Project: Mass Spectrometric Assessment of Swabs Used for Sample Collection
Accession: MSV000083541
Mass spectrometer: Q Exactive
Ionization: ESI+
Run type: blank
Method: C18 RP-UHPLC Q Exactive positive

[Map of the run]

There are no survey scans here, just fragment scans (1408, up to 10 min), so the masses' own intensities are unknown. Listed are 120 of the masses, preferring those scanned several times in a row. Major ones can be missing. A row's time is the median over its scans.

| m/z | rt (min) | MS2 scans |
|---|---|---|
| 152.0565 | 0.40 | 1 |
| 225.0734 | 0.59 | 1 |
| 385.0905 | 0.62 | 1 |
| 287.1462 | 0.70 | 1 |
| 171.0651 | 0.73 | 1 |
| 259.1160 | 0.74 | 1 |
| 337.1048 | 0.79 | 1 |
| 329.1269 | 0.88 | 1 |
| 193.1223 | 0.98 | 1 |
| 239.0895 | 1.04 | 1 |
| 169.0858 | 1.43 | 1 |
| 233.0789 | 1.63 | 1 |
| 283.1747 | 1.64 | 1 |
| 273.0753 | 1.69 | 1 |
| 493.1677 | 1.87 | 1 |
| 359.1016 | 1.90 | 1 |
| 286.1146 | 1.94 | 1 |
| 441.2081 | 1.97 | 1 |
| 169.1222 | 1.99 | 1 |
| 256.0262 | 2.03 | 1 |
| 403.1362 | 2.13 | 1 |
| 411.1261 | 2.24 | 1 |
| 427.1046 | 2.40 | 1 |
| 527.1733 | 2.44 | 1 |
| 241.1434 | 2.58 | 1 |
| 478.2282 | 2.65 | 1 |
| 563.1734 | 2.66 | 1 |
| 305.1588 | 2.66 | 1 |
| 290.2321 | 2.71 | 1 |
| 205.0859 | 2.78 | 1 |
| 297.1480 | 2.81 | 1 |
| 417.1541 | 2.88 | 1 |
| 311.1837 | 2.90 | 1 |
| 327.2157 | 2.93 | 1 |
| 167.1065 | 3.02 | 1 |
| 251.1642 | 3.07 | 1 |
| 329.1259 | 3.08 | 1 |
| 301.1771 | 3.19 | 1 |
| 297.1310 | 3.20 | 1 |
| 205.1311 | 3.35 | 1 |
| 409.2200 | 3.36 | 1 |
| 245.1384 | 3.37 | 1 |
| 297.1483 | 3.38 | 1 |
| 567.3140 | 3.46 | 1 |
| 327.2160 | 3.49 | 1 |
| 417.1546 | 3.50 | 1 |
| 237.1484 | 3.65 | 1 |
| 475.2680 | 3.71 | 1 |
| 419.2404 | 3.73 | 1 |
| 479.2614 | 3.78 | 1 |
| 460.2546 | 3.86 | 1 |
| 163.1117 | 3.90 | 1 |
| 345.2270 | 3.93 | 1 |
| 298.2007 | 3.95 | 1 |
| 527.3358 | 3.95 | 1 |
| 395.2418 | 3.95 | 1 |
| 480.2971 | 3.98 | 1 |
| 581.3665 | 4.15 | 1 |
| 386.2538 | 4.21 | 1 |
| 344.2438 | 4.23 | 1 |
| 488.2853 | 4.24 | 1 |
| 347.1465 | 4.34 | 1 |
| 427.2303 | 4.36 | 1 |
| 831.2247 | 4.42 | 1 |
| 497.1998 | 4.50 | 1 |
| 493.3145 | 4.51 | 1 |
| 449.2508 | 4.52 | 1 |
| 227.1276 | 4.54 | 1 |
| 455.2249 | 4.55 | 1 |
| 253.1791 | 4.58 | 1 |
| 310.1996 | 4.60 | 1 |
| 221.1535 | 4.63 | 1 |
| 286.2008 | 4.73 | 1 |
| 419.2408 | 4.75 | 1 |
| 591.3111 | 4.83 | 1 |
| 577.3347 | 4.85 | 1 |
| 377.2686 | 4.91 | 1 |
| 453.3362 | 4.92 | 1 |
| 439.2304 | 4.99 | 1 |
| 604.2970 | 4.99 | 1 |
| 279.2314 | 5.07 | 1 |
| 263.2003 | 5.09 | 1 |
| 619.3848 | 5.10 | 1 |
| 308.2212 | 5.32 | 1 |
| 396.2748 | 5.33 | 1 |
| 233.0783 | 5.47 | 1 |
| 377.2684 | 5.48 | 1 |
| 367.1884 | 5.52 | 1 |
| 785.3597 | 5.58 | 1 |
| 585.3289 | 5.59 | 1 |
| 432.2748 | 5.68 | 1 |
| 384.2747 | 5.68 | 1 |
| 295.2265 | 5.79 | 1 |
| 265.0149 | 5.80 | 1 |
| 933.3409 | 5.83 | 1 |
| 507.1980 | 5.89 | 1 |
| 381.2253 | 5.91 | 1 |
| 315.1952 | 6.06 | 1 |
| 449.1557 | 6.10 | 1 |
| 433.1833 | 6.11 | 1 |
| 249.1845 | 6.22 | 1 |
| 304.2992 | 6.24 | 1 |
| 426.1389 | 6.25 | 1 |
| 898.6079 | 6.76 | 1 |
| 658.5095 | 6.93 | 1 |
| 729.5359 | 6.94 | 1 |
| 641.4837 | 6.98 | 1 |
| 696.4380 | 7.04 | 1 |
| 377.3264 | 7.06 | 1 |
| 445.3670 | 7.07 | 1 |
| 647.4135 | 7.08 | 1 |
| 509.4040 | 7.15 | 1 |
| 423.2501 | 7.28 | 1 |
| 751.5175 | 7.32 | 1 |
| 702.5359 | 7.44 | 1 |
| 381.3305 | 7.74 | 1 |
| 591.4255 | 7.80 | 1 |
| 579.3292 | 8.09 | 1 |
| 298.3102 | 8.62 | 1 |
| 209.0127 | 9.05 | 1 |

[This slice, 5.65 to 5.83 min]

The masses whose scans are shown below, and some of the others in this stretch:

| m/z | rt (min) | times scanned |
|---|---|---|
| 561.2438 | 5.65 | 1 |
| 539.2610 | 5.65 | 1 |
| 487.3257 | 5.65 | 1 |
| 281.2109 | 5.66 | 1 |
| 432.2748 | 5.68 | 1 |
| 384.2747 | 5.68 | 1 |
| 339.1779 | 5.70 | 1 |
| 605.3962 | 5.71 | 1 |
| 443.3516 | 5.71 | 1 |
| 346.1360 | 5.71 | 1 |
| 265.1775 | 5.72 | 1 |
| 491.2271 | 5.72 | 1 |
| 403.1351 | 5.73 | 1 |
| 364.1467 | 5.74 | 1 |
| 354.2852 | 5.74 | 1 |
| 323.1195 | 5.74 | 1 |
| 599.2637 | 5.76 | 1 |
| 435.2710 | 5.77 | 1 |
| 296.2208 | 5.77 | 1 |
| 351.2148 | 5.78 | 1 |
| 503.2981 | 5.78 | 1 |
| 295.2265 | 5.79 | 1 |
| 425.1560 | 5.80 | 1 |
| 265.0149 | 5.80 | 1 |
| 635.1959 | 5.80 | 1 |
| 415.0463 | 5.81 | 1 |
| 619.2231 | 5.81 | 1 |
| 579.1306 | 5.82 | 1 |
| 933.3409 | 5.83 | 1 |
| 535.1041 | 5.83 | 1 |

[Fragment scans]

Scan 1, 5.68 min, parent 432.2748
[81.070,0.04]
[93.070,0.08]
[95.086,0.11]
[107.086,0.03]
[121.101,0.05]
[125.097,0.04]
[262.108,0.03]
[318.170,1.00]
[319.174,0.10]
Tentative formulas, best first: C25H38NO5+, score 0.57. Under C25H38NO5+: fragment formulas: 318.170 C18H24NO4+, 95.086 C7H11+, 93.070 C7H9+, 81.070 C6H9+.

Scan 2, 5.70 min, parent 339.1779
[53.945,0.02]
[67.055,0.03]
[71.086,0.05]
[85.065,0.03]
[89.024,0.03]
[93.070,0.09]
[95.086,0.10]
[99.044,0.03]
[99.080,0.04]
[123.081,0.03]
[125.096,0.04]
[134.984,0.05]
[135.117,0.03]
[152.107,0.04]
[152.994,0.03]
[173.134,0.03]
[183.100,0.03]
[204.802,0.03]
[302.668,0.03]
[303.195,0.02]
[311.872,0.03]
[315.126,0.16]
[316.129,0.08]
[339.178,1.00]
Best ion formula, uncertain: C16H28NaO6+. Another ion of the same compound would help confirm this. Confidence 0.56.
Fragment ions:
  67.055 C5H7+
  71.086 C5H11+
  85.065 C5H9O+
  89.024 C3H5O3+
  93.070 C7H9+
  95.086 C7H11+
  99.044 C5H7O2+
  99.080 C6H11O+
  135.117 C10H15+
  183.100 C8H16NaO3+ loss of C8H12O3
  339.178 precursor

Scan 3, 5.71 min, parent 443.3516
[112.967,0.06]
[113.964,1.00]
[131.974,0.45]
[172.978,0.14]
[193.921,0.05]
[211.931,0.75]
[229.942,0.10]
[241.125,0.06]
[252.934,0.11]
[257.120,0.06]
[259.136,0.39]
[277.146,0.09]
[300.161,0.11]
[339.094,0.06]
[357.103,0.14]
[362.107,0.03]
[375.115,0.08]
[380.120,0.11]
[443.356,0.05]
The ion is C29H47O3+. This scan alone may not settle the call. Some main peaks are unassigned, so the spectrum may be mixed.

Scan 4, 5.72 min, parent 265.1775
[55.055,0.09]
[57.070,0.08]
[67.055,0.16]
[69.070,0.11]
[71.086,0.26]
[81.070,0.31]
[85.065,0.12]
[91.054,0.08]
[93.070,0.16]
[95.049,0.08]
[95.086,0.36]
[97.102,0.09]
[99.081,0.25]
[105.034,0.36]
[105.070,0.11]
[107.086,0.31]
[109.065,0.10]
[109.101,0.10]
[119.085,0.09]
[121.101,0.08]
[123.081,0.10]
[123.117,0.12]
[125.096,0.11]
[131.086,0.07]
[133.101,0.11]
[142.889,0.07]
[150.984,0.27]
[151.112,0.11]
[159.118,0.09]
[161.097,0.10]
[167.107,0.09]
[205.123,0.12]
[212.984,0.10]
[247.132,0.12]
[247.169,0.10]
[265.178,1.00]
Fragments with one fitting formula: 123.117 C9H15+, 119.085 C9H11+, 109.101 C8H13+, 99.081 C6H11O+, 97.102 C7H13+, 95.086 C7H11+, 85.065 C5H9O+, 81.070 C6H9+, 71.086 C5H11+, 69.070 C5H9+, 67.055 C5H7+, 57.070 C4H9+, 55.055 C4H7+. Tentative formulas, best first: C14H26NaO3+, score 0.08.

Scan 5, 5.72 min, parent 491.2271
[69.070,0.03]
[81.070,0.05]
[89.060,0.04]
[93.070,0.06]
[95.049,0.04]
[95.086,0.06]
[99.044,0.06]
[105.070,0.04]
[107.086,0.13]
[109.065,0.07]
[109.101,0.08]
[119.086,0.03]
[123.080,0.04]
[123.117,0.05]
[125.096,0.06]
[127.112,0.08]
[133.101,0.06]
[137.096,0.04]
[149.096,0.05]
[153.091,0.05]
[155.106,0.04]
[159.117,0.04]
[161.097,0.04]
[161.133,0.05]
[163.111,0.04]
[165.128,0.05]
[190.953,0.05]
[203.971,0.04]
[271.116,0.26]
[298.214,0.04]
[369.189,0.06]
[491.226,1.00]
Best ion formula, uncertain: C26H35O9+. Confidence 0.60.
Fragment ions:
  69.070 C5H9+
  81.070 C6H9+
  89.060 C4H9O2+
  93.070 C7H9+
  95.049 C6H7O+
  95.086 C7H11+
  99.044 C5H7O2+
  105.070 C8H9+
  107.086 C8H11+
  109.065 C7H9O+
  109.101 C8H13+
  119.086 C9H11+
  123.117 C9H15+
  127.112 C8H15O+
  133.101 C10H13+
  137.096 C9H13O+
  149.096 C10H13O+
  153.091 C9H13O2+
  155.106 C9H15O2+
  159.117 C12H15+
  161.097 C11H13O+
  161.133 C12H17+
  163.111 C11H15O+
  165.128 C11H17O+
  491.226 precursor

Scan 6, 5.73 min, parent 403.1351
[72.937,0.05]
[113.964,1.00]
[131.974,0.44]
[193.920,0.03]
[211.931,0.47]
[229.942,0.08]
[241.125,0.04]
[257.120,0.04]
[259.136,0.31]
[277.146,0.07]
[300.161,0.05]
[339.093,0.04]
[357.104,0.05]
Likely iron adduct ion: FeC16H31N2O4S+. Confidence 0.83.

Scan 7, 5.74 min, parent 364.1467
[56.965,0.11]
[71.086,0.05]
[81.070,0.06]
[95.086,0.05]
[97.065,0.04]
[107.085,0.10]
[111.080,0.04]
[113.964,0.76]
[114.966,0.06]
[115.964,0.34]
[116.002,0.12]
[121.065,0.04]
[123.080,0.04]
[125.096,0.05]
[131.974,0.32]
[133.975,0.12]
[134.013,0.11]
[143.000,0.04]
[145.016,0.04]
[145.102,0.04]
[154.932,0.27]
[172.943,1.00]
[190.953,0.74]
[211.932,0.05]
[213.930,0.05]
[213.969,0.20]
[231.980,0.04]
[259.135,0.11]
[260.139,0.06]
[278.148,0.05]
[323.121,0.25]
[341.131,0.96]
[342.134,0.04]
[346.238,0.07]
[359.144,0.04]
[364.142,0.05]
Fragments with one fitting formula: 107.085 C8H11+, 81.070 C6H9+.

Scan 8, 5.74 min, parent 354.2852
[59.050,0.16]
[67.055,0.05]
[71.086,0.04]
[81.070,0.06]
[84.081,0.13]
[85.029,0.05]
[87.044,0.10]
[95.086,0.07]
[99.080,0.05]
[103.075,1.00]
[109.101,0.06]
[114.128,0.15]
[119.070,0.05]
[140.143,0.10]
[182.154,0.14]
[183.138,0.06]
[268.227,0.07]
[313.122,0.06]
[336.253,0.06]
Likely formula C17H36O6 ([M+NH4]+, ion C17H40NO6+). This scan alone may not settle the call. Confidence 0.71.
Candidates for C17H36O6 [M+NH4]+, with the chance of each:
  CCCCOCCOCCOCOCCOCCOCCCC (30%)
  not listed (70%)
Fragment ions:
  59.050 C3H7O+
  67.055 C5H7+
  71.086 C5H11+
  81.070 C6H9+
  85.029 C4H5O2+
  87.044 C4H7O2+
  95.086 C7H11+
  99.080 C6H11O+
  103.075 C5H11O2+
  109.101 C8H13+
  119.070 C5H11O3+
  182.154 C11H20NO+
  183.138 C11H19O2+
  268.227 C16H30NO2+

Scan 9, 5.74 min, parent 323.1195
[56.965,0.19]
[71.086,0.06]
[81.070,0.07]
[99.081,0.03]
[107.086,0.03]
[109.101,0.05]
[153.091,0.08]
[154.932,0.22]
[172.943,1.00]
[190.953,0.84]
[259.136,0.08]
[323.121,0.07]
Fragments with one fitting formula: 109.101 C8H13+, 81.070 C6H9+, 71.086 C5H11+.

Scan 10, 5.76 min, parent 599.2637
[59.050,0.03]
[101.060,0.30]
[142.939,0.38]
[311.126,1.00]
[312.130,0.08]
Best ion formula, uncertain: C34H40NaO8+. Confidence 0.59.
Fragment ions:
  101.060 C5H9O2+
  311.126 C17H20NaO4+

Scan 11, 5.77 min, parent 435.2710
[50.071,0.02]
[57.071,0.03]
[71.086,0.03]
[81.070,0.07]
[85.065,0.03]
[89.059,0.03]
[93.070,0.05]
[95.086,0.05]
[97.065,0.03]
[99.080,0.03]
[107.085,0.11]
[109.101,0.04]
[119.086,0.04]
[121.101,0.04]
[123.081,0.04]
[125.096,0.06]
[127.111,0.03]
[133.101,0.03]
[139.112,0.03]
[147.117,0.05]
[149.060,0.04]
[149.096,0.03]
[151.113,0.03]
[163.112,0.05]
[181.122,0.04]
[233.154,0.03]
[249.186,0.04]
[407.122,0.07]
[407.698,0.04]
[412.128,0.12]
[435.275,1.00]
Fragments with one fitting formula: 163.112 C11H15O+, 149.096 C10H13O+, 147.117 C11H15+, 139.112 C9H15O+, 133.101 C10H13+, 119.086 C9H11+, 109.101 C8H13+, 107.085 C8H11+, 99.080 C6H11O+, 97.065 C6H9O+, 95.086 C7H11+, 93.070 C7H9+, 89.059 C4H9O2+, 85.065 C5H9O+, 81.070 C6H9+, 71.086 C5H11+.

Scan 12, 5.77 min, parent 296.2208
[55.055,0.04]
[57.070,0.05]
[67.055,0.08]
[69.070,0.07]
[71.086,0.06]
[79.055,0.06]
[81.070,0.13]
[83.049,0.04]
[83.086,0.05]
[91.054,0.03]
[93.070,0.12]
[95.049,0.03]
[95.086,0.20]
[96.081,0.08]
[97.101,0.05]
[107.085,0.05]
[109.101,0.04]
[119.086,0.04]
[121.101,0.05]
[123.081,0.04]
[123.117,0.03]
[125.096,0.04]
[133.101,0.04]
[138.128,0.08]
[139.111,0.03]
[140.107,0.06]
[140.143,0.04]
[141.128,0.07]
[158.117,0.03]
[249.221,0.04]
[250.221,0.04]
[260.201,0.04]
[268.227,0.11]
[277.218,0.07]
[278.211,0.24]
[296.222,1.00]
Best ion formula, uncertain: C17H30NO3+. Confidence 0.83.
Fragment ions:
  55.055 C4H7+
  57.070 C4H9+
  67.055 C5H7+
  69.070 C5H9+
  71.086 C5H11+
  79.055 C6H7+
  81.070 C6H9+
  83.049 C5H7O+
  83.086 C6H11+
  91.054 C7H7+
  93.070 C7H9+
  95.049 C6H7O+
  95.086 C7H11+
  96.081 C6H10N+
  97.101 C7H13+ loss of C10H17NO3
  107.085 C8H11+ loss of C9H19NO3
  109.101 C8H13+ loss of C9H17NO3
  119.086 C9H11+ loss of C8H19NO3
  123.117 C9H15+ loss of C8H15NO3
  133.101 C10H13+ loss of C7H17NO3
  138.128 C9H16N+ loss of C8H14O3
  139.111 C9H15O+ loss of C8H15NO2
  140.107 C8H14NO+ loss of C9H16O2
  140.143 C9H18N+ loss of C8H12O3
  141.128 C9H17O+ loss of C8H13NO2
  158.117 C8H16NO2+ loss of C9H14O
  260.201 C17H26NO+ loss of 2 H2O
  268.227 C16H30NO2+ loss of CO
  278.211 C17H28NO2+ loss of H2O
  296.222 precursor

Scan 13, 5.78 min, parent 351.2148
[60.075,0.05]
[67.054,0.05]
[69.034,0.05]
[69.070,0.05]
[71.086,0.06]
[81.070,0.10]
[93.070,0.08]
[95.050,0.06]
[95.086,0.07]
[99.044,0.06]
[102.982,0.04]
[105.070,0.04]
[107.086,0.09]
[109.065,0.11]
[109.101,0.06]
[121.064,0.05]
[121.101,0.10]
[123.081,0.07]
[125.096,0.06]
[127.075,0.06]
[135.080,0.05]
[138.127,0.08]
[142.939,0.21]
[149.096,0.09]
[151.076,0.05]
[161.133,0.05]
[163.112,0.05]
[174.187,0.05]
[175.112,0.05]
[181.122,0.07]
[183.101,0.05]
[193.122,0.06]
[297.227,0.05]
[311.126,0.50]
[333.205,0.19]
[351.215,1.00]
Best ion formula, uncertain: C18H32NaO5+. This scan alone may not settle the call. Confidence 0.77.
Fragment ions:
  67.054 C5H7+
  69.034 C4H5O+
  69.070 C5H9+
  71.086 C5H11+
  81.070 C6H9+
  93.070 C7H9+
  95.050 C6H7O+
  95.086 C7H11+
  99.044 C5H7O2+
  105.070 C8H9+
  107.086 C8H11+
  109.065 C7H9O+
  109.101 C8H13+
  121.064 C8H9O+
  127.075 C7H11O2+
  149.096 C10H13O+
  151.076 C9H11O2+
  161.133 C12H17+
  163.112 C11H15O+
  175.112 C12H15O+
  181.122 C11H17O2+ loss of C7H15NaO3
  183.101 C10H15O3+ loss of C8H17NaO2
  193.122 C12H17O2+
  351.215 precursor

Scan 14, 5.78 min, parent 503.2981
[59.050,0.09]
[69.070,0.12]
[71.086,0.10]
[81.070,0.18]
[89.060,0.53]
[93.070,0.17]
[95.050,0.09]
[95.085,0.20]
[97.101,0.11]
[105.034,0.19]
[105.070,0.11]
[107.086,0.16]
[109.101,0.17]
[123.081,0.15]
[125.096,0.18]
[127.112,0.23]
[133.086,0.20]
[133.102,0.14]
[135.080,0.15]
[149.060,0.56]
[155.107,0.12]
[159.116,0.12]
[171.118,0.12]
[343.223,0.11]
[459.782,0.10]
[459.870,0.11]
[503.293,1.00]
Fragments with one fitting formula: 159.116 C12H15+, 155.107 C9H15O2+, 133.102 C10H13+, 127.112 C8H15O+, 109.101 C8H13+, 107.086 C8H11+, 105.070 C8H9+, 97.101 C7H13+, 95.085 C7H11+, 95.050 C6H7O+, 93.070 C7H9+, 89.060 C4H9O2+, 81.070 C6H9+, 71.086 C5H11+, 69.070 C5H9+, 59.050 C3H7O+. Tentative formulas, best first: C29H43O7+, score 0.14; C27H44NaO7+, score 0.09.

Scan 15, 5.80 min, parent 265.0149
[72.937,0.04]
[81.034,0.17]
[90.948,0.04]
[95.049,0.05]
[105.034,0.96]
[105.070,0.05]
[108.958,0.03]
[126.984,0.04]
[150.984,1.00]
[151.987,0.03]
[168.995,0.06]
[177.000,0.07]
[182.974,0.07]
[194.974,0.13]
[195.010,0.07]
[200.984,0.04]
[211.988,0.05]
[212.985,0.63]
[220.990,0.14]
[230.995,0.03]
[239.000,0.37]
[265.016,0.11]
Likely iron adduct ion: FeC11H13O4+. Confidence 0.84.

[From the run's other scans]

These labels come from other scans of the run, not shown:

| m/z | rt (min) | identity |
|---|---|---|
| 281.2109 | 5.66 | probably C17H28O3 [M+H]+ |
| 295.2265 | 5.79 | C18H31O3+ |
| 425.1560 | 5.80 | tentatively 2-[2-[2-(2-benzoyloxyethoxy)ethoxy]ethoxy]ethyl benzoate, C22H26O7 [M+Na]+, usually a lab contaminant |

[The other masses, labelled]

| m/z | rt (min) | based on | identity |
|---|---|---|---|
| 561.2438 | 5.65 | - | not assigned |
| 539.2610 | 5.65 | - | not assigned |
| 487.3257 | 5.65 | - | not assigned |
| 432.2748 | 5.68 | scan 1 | not assigned |
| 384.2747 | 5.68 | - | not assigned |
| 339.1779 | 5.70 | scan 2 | tentatively C16H28NaO6+ |
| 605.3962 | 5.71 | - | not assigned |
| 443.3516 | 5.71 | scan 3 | probably C29H47O3+ (the spectrum may be mixed) |
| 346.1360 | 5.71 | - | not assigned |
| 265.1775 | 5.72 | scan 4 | not assigned |
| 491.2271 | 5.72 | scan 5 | tentatively C26H35O9+ |
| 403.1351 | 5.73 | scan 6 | probably an iron adduct ion |
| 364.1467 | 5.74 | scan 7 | not assigned |
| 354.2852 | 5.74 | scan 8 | probably C17H36O6 [M+NH4]+ |
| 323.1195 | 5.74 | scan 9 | not assigned |
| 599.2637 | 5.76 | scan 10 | tentatively C34H40NaO8+ |
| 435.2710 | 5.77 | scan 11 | not assigned |
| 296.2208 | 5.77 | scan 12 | tentatively C17H30NO3+ |
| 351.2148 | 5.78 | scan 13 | tentatively C18H32NaO5+ |
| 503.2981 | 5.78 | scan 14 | not assigned |
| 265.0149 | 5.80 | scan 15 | probably an iron adduct ion |
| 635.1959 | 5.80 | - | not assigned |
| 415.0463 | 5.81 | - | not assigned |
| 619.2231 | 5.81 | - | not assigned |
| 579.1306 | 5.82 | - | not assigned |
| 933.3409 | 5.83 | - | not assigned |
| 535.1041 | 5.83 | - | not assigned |